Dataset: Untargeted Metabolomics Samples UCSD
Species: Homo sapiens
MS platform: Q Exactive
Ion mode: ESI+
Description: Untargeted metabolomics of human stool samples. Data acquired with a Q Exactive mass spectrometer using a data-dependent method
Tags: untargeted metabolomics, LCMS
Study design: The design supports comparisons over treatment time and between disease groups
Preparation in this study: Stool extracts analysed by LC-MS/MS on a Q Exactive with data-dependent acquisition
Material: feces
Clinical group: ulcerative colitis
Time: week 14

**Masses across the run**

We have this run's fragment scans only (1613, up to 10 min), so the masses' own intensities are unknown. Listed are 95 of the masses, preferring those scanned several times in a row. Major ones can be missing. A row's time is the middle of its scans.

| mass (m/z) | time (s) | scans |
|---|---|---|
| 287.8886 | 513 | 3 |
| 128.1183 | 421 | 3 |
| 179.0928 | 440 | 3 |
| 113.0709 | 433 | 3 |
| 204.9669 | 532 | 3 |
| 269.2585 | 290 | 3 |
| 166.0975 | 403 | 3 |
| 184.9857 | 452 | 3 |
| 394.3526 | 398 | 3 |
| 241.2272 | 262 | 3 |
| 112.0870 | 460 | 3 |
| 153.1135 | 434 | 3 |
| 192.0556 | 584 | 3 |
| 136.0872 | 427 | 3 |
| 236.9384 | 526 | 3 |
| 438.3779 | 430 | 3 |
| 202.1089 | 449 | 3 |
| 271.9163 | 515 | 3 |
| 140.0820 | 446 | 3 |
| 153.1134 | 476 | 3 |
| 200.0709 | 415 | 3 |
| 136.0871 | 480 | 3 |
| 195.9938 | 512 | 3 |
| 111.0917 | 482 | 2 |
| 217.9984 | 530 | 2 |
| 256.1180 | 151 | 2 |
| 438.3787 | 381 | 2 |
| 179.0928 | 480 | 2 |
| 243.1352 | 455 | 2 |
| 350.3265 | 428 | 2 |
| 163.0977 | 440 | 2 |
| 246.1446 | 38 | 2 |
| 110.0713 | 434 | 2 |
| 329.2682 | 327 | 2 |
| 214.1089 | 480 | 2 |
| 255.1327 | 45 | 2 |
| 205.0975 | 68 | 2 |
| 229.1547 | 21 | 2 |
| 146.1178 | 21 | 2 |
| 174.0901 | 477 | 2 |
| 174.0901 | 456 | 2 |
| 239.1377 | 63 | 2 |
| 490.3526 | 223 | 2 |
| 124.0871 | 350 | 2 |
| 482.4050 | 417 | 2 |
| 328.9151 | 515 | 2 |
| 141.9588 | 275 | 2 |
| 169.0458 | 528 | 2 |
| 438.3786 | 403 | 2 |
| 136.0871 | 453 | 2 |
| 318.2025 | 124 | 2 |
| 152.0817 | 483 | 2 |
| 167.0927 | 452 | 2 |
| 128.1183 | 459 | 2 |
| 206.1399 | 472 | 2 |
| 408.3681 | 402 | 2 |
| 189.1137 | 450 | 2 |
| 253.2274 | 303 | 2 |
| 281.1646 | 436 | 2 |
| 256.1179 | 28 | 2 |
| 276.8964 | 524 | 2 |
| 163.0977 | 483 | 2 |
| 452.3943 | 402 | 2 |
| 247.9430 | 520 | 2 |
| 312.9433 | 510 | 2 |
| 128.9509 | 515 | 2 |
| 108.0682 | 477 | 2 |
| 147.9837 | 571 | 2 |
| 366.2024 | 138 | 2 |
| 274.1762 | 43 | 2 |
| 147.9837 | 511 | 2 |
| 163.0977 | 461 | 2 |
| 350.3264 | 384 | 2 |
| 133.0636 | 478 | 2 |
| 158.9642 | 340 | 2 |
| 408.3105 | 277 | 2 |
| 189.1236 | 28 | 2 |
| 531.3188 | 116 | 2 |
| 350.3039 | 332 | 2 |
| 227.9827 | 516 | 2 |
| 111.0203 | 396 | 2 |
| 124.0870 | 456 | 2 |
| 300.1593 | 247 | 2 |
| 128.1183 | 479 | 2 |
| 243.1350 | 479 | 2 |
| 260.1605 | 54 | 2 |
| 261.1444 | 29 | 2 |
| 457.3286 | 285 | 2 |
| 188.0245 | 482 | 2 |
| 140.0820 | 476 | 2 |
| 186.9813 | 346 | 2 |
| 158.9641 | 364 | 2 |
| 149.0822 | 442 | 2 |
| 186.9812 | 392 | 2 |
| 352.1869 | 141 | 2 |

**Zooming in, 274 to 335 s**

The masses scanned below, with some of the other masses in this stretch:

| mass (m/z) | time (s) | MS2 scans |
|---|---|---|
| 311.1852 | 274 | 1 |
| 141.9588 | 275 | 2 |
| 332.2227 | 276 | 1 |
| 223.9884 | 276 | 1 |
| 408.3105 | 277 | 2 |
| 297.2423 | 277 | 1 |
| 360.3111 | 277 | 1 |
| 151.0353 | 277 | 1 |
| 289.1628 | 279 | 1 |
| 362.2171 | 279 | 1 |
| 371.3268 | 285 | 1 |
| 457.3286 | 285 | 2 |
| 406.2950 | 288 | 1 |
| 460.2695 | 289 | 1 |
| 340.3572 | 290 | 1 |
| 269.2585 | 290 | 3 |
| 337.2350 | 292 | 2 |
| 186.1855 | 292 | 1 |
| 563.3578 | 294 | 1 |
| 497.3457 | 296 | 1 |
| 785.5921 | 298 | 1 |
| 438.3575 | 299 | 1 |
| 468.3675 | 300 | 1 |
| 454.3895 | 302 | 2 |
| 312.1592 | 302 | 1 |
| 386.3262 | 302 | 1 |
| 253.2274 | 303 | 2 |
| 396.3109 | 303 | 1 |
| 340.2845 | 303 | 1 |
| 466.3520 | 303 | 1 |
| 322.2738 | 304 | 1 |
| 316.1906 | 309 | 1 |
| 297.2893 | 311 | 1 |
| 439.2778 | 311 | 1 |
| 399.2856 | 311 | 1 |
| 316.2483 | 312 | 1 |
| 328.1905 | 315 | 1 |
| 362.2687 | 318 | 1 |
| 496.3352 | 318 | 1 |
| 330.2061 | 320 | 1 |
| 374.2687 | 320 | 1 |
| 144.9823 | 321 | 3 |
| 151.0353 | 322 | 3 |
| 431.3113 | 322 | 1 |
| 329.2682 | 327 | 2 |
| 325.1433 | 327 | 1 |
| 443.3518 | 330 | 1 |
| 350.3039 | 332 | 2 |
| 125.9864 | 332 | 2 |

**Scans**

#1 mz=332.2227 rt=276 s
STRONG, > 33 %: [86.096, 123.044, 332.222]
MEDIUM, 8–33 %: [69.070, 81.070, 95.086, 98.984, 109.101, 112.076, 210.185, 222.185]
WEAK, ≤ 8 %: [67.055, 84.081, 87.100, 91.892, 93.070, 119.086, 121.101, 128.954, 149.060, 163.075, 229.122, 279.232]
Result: Composition C20H30NO3+; not identified further. Estimated probability 1.00.
Annotated peaks: 332.222: C20H30NO3+ precursor; 222.185: C14H24NO+; 210.185: C13H24NO+; 163.075: C10H11O2+; 149.060: C9H9O2+; 123.044: C7H7O2+; 121.101: C9H13+; 119.086: C9H11+; 112.076: C6H10NO+; 109.101: C8H13+; 95.086: C7H11+; 86.096: C5H12N+; 84.081: C5H10N+; 81.070: C6H9+; 69.070: C5H9+; 67.055: C5H7+

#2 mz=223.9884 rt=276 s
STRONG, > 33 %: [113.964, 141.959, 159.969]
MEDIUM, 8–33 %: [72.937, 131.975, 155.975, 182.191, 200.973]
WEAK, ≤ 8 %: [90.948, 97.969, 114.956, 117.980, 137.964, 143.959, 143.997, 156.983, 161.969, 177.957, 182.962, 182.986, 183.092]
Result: Likely inorganic or metal-containing ion. Estimated probability 0.80.

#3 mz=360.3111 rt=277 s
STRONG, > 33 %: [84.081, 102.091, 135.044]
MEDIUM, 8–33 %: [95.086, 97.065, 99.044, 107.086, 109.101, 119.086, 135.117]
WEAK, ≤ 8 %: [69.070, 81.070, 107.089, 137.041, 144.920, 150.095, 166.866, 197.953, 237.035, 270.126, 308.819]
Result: Ion formula probably C20H42NO4+. Estimated probability 0.55.
Annotated peaks: 135.117: C10H15+; 119.086: C9H11+; 109.101: C8H13+; 107.086: C8H11+; 102.091: C5H12NO+; 99.044: C5H7O2+; 97.065: C6H9O+; 95.086: C7H11+; 84.081: C5H10N+; 81.070: C6H9+; 69.070: C5H9+

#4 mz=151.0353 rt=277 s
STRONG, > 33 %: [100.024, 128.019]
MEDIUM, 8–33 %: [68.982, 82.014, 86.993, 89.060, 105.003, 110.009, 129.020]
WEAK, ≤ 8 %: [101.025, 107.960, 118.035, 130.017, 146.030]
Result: Reads as magnesium adduct ion (MgC5H7N2O2+). Estimated probability 0.79.

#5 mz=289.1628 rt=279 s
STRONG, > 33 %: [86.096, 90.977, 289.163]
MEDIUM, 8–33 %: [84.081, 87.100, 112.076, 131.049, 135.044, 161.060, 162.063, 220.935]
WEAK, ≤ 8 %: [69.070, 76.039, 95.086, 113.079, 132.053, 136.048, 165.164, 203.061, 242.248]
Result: Tentatively Piperanine, O=C(C=CCCc1ccc2c(c1)OCO2)N1CCCCC1 or a related isomer (C17H21NO3, [M+H]+). Estimated probability 0.56. Class: Benzodioxoles. The selected precursor is its M+1 isotope peak.

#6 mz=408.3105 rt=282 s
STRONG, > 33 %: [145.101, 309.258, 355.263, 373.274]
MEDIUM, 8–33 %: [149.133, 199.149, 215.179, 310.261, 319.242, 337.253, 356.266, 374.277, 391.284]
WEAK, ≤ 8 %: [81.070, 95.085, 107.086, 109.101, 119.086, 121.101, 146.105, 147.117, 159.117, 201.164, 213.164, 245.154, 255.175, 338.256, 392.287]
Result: C24H38O4, [M+NH4]+: 12-Ketolithocholic acid or an isomer (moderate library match). CC(CCC(=O)O)C1CCC2C3CCC4CC(O)CCC4(C)C3CC(=O)C12C.
Annotated peaks: 391.284: C24H39O4+ (NH3 lost); 373.274: C24H37O3+ (H2O + NH3 lost); 355.263: C24H35O2+ (2 H2O + NH3 lost); 337.253: C24H33O+; 309.258: C23H33+; 215.179: C16H23+; 213.164: C16H21+; 201.164: C15H21+; 199.149: C15H19+; 159.117: C12H15+; 149.133: C11H17+; 147.117: C11H15+; 145.101: C11H13+; 121.101: C9H13+; 119.086: C9H11+; 109.101: C8H13+; 107.086: C8H11+; 95.085: C7H11+; 81.070: C6H9+

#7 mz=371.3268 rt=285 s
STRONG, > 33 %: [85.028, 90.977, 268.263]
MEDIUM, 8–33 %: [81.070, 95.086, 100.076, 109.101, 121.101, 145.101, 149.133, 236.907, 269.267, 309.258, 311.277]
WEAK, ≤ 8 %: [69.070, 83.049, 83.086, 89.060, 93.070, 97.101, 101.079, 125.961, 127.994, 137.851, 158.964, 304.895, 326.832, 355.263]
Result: Composition C21H43N2O3+; not identified further. A better scan would help confirm this. Estimated probability 0.98.
Annotated peaks: 268.263: C17H34NO+; 149.133: C11H17+; 145.101: C11H13+; 121.101: C9H13+; 109.101: C8H13+; 100.076: C5H10NO+; 97.101: C7H13+; 95.086: C7H11+; 93.070: C7H9+; 85.028: C4H5O2+; 83.086: C6H11+; 83.049: C5H7O+; 81.070: C6H9+; 69.070: C5H9+

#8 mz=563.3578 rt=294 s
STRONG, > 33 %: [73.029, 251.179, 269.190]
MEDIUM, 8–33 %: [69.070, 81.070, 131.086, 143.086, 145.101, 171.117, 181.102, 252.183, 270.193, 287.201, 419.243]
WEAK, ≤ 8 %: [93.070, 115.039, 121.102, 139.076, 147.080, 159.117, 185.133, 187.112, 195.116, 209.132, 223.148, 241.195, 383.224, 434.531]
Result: Ion C32H51O8+, likely [M+H]+ of C32H50O8; structure open. Estimated probability 0.96.
Annotated peaks: 419.243: C24H35O6+; 287.201: C19H27O2+; 269.190: C19H25O+; 251.179: C19H23+; 241.195: C18H25+; 223.148: C17H19+; 209.132: C16H17+; 195.116: C15H15+; 187.112: C13H15O+; 185.133: C14H17+; 181.102: C14H13+; 171.117: C13H15+; 159.117: C12H15+; 147.080: C10H11O+; 145.101: C11H13+; 143.086: C11H11+; 139.076: C8H11O2+; 131.086: C10H11+; 121.102: C9H13+; 115.039: C5H7O3+; 93.070: C7H9+; 81.070: C6H9+; 73.029: C3H5O2+; 69.070: C5H9+
Ranked candidates for C32H50O8 [M+H]+: CC1CCC2(OC1)OC1CC3C4CC=C5CC(O)CC(OC6OCC(O)C(O)C6O)C5(C)C4CCC3(C)C1C2C (in silico) (0.07); CC1CCC2(OC1)OC1CC3C4CC=C5CC(OC6OCC(O)C(O)C6O)CC(O)C5(C)C4CCC3(C)C1C2C (in silico) (0.03); none of these (0.90)

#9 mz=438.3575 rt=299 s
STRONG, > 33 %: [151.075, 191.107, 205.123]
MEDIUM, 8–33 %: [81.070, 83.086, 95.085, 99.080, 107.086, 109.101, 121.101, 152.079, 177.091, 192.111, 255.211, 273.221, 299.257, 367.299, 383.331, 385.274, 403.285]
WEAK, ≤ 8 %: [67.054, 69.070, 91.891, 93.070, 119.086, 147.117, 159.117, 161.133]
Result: Ion C26H48NO4+, likely [M+NH4]+ of C26H44O4; structure open. Estimated probability 0.91.
Annotated peaks: 367.299: C26H39O+; 205.123: C13H17O2+; 191.107: C12H15O2+; 177.091: C11H13O2+; 161.133: C12H17+; 159.117: C12H15+; 151.075: C9H11O2+; 147.117: C11H15+; 121.101: C9H13+; 119.086: C9H11+; 109.101: C8H13+; 107.086: C8H11+; 99.080: C6H11O+; 95.085: C7H11+; 93.070: C7H9+; 83.086: C6H11+; 81.070: C6H9+; 69.070: C5H9+; 67.054: C5H7+

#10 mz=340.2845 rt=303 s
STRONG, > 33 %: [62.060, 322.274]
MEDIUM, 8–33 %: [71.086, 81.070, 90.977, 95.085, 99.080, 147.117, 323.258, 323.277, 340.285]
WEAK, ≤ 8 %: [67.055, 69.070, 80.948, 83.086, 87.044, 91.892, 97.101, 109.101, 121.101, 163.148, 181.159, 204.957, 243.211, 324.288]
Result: Composition C20H38NO3+; not identified further. Estimated probability 1.00.
Annotated peaks: 340.285: C20H38NO3+ precursor; 323.258: C20H35O3+ (NH3 lost); 322.274: C20H36NO2+ (H2O lost); 181.159: C12H21O+; 147.117: C11H15+; 121.101: C9H13+; 109.101: C8H13+; 99.080: C6H11O+; 95.085: C7H11+; 83.086: C6H11+; 81.070: C6H9+; 71.086: C5H11+; 67.055: C5H7+; 62.060: C2H8NO+

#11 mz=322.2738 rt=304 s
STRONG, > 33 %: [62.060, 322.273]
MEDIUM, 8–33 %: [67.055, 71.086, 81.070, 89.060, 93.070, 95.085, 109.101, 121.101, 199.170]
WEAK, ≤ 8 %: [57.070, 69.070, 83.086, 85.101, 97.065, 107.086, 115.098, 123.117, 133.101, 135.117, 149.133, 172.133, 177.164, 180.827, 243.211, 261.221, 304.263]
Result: N-acylethanolamine; NAE 18:3; C20H35NO2; [M+H]+.
Annotated peaks: 322.273: C20H36NO2+ precursor; 261.221: C18H29O+ (C2H7NO lost); 243.211: C18H27+; 199.170: C12H23O2+; 177.164: C13H21+; 135.117: C10H15+; 133.101: C10H13+; 123.117: C9H15+; 121.101: C9H13+; 109.101: C8H13+; 107.086: C8H11+; 95.085: C7H11+; 93.070: C7H9+; 85.101: C6H13+; 83.086: C6H11+; 81.070: C6H9+; 71.086: C5H11+; 69.070: C5H9+; 67.055: C5H7+; 62.060: C2H8NO+

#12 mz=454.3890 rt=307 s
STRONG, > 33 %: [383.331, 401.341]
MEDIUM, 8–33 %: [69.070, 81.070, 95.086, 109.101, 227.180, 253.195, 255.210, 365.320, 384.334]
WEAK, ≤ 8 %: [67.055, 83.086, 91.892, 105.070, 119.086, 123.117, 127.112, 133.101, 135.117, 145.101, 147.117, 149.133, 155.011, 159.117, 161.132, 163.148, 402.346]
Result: [M+NH4]+ of C27H48O4: 5beta-cholestane-3alpha,7alpha,12alpha,26-tetrol, CC(CO)CCCC(C)C1CCC2C3C(O)CC4CC(O)CCC4(C)C3CC(O)C12C, or an isomer much like it. Estimated probability 0.90. Class: Steroids and steroid derivatives.
Annotated peaks: 401.341: C27H45O2+ (2 H2O + NH3 lost); 383.331: C27H43O+; 365.320: C27H41+; 227.180: C17H23+; 163.148: C12H19+; 161.132: C12H17+; 159.117: C12H15+; 149.133: C11H17+; 147.117: C11H15+; 145.101: C11H13+; 135.117: C10H15+; 133.101: C10H13+; 127.112: C8H15O+; 123.117: C9H15+; 119.086: C9H11+; 109.101: C8H13+; 105.070: C8H9+; 95.086: C7H11+; 83.086: C6H11+; 81.070: C6H9+; 69.070: C5H9+; 67.055: C5H7+
Ranked candidates for C27H48O4 [M+NH4]+: 5beta-cholestane-3alpha,7alpha,12alpha,26-tetrol, CC(CO)CCCC(C)C1CCC2C3C(O)CC4CC(O)CCC4(C)C3CC(O)C12C (0.41); 5beta-Cholestane-3alpha,7alpha,12alpha,23-tetrol, CC(C)CC(O)CC(C)C1CCC2C3C(O)CC4CC(O)CCC4(C)C3CC(O)C12C (0.05); Cholestane-3,7,12,25-tetrol, CC(CCCC(C)(C)O)C1CCC2C3C(O)CC4CC(O)CCC4(C)C3CC(O)C12C (0.04); 5alpha-Cholestane-3alpha,7alpha,16alpha,26-tetrol, CC(CO)CCCC(C)C1C(O)CC2C3C(O)CC4CC(O)CCC4(C)C3CCC21C (0.04); 5beta-cholestane-3alpha,7alpha,12alpha,24-tetrol, CC(C)C(O)CCC(C)C1CCC2C3C(O)CC4CC(O)CCC4(C)C3CC(O)C12C (0.03); none of these (0.43)

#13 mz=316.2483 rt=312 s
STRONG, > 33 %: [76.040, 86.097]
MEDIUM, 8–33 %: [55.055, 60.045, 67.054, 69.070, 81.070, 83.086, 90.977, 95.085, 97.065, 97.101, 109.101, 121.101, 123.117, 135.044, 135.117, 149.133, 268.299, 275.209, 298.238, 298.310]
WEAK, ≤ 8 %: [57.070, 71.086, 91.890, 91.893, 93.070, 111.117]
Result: Composition C17H34NO4+; not identified further. Estimated probability 1.00. Class: Carboxylic acids and derivatives.
Annotated peaks: 298.238: C17H32NO3+ (H2O lost); 149.133: C11H17+; 135.117: C10H15+; 135.044: C8H7O2+; 123.117: C9H15+; 121.101: C9H13+; 111.117: C8H15+; 109.101: C8H13+; 97.101: C7H13+; 97.065: C6H9O+; 95.085: C7H11+; 93.070: C7H9+; 86.097: C5H12N+; 83.086: C6H11+; 81.070: C6H9+; 76.040: C2H6NO2+; 71.086: C5H11+; 69.070: C5H9+; 67.054: C5H7+; 60.045: C2H6NO+; 57.070: C4H9+; 55.055: C4H7+

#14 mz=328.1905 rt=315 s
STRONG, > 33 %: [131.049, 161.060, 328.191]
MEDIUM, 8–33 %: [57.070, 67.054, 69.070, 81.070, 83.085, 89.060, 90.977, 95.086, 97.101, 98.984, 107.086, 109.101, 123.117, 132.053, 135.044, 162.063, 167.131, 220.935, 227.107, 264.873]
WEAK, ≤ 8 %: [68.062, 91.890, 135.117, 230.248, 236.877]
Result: Composition C20H26NO3+; not identified further. Estimated probability 0.99. Class: Benzodioxoles.
Annotated peaks: 328.191: C20H26NO3+ precursor; 227.107: C15H15O2+; 161.060: C10H9O2+; 135.117: C10H15+; 135.044: C8H7O2+; 131.049: C9H7O+; 123.117: C9H15+; 109.101: C8H13+; 107.086: C8H11+; 97.101: C7H13+; 95.086: C7H11+; 83.085: C6H11+; 81.070: C6H9+; 69.070: C5H9+; 67.054: C5H7+; 57.070: C4H9+

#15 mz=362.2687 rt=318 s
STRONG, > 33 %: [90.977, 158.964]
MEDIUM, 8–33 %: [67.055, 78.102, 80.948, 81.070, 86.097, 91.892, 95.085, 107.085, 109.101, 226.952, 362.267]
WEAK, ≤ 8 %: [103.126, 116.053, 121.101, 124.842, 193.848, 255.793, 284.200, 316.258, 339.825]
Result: Composition C22H36NO3+; not identified further. Some main peaks are unassigned, so the spectrum may be mixed.

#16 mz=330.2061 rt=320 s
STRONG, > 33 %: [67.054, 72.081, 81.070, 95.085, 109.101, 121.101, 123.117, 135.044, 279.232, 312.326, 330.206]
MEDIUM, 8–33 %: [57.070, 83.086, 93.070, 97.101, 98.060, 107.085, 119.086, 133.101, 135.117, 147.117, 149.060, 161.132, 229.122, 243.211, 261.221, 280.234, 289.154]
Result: Ion C20H28NO3+, likely [M+H]+ of C20H27NO3; structure open. Estimated probability 0.95. Class: Benzodioxoles.
Annotated peaks: 330.206: C20H28NO3+ precursor; 243.211: C18H27+ (C2HNO3 lost); 229.122: C15H17O2+; 161.132: C12H17+; 149.060: C9H9O2+; 147.117: C11H15+; 135.117: C10H15+; 135.044: C8H7O2+; 133.101: C10H13+; 123.117: C9H15+; 121.101: C9H13+; 119.086: C9H11+; 109.101: C8H13+; 107.085: C8H11+; 98.060: C5H8NO+; 97.101: C7H13+; 95.085: C7H11+; 93.070: C7H9+; 83.086: C6H11+; 81.070: C6H9+; 72.081: C4H10N+; 67.054: C5H7+; 57.070: C4H9+
Ranked candidates for C20H27NO3 [M+H]+: Piperamide-C9:1, O=C(CCCCCCC=Cc1ccc2c(c1)OCO2)N1CCCC1 (0.47); CC(C)CNC(=O)C=CCCCC=CCc1ccc2c(c1)OCO2 (0.03); none of these (0.50)

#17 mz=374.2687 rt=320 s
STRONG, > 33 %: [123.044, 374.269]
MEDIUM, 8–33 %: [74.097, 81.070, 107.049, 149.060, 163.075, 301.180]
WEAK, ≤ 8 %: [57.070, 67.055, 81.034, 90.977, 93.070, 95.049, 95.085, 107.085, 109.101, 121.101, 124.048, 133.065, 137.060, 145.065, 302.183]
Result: Ion C23H36NO3+, likely [M+H]+ of C23H35NO3; structure open. Estimated probability 0.97. Class: Phenols.
Annotated peaks: 374.269: C23H36NO3+ precursor; 301.180: C19H25O3+ (C4H11N lost); 163.075: C10H11O2+; 149.060: C9H9O2+; 123.044: C7H7O2+; 121.101: C9H13+; 109.101: C8H13+; 107.085: C8H11+; 107.049: C7H7O+; 95.085: C7H11+; 81.070: C6H9+; 81.034: C5H5O+; 74.097: C4H12N+; 67.055: C5H7+; 57.070: C4H9+
Ranked candidates for C23H35NO3 [M+H]+: CC(C)CNC(=O)C=CC=CCCCCCCCCc1ccc(O)c(O)c1 (in silico) (0.20); none of these (0.80)

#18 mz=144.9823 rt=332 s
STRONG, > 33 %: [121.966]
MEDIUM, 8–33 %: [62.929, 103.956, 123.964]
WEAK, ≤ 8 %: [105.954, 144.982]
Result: Likely inorganic or metal-containing ion. Estimated probability 0.80.

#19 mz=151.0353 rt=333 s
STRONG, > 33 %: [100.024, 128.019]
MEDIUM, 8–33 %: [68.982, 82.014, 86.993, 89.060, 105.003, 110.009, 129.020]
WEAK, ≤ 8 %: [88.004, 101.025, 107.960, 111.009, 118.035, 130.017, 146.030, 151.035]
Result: Reads as magnesium adduct ion (MgC5H7N2O2+). Estimated probability 0.79.

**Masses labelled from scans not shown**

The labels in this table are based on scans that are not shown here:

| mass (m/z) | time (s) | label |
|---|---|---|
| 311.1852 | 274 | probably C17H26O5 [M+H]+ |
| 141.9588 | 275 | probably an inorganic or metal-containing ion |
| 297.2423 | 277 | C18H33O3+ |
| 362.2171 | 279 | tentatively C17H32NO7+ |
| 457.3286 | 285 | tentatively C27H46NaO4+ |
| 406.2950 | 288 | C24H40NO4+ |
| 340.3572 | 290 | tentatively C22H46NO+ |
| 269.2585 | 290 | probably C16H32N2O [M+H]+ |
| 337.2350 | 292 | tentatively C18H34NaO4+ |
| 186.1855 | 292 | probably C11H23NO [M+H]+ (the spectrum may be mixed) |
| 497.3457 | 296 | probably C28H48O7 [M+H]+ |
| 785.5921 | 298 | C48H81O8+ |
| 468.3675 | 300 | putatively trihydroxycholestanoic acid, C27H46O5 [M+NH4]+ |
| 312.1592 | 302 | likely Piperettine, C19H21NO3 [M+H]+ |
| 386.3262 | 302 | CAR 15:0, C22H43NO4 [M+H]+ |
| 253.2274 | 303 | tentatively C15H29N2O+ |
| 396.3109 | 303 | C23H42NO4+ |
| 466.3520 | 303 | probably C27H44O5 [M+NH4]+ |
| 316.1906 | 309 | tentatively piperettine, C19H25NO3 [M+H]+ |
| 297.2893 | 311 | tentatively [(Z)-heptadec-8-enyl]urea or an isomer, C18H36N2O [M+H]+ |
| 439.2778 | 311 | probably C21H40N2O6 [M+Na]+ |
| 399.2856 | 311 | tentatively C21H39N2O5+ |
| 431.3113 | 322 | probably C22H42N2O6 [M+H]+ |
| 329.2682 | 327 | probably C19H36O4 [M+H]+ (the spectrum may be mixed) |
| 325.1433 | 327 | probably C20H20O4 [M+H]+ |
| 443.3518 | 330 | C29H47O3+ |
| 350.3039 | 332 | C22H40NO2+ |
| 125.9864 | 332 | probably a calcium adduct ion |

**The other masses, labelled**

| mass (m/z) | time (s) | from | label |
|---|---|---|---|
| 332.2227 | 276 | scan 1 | C20H30NO3+ |
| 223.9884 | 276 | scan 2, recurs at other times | probably an inorganic or metal-containing ion (perhaps background, or a peak's tail) |
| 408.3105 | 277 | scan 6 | tentatively 12-Ketolithocholic acid or an isomer, C24H38O4 [M+NH4]+ |
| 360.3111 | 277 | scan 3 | tentatively C20H42NO4+ |
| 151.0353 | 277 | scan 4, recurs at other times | probably a magnesium adduct ion (perhaps background, or a peak's tail) |
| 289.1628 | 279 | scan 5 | perhaps an isotope peak of C17H22NO3+ |
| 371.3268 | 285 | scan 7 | probably C21H43N2O3+ |
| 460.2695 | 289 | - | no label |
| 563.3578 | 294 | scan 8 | probably C32H50O8 [M+H]+ |
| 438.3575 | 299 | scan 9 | probably C26H44O4 [M+NH4]+ |
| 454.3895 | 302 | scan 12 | 5beta-cholestane-3alpha,7alpha,12alpha,26-tetrol or an isomer, C27H48O4 [M+NH4]+ |
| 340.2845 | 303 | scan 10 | C20H38NO3+ |
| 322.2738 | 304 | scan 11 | NAE 18:3, C20H35NO2 [M+H]+ |
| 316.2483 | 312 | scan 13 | C17H34NO4+ |
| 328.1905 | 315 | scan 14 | C20H26NO3+ |
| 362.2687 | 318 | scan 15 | probably C22H36NO3+ (the spectrum may be mixed) |
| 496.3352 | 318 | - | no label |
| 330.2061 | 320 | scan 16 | probably C20H27NO3 [M+H]+ |
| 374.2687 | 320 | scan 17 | probably C23H35NO3 [M+H]+ |
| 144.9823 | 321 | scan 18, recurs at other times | probably an inorganic or metal-containing ion (perhaps background, or a peak's tail) |
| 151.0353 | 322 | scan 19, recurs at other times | probably a magnesium adduct ion (perhaps background, or a peak's tail) |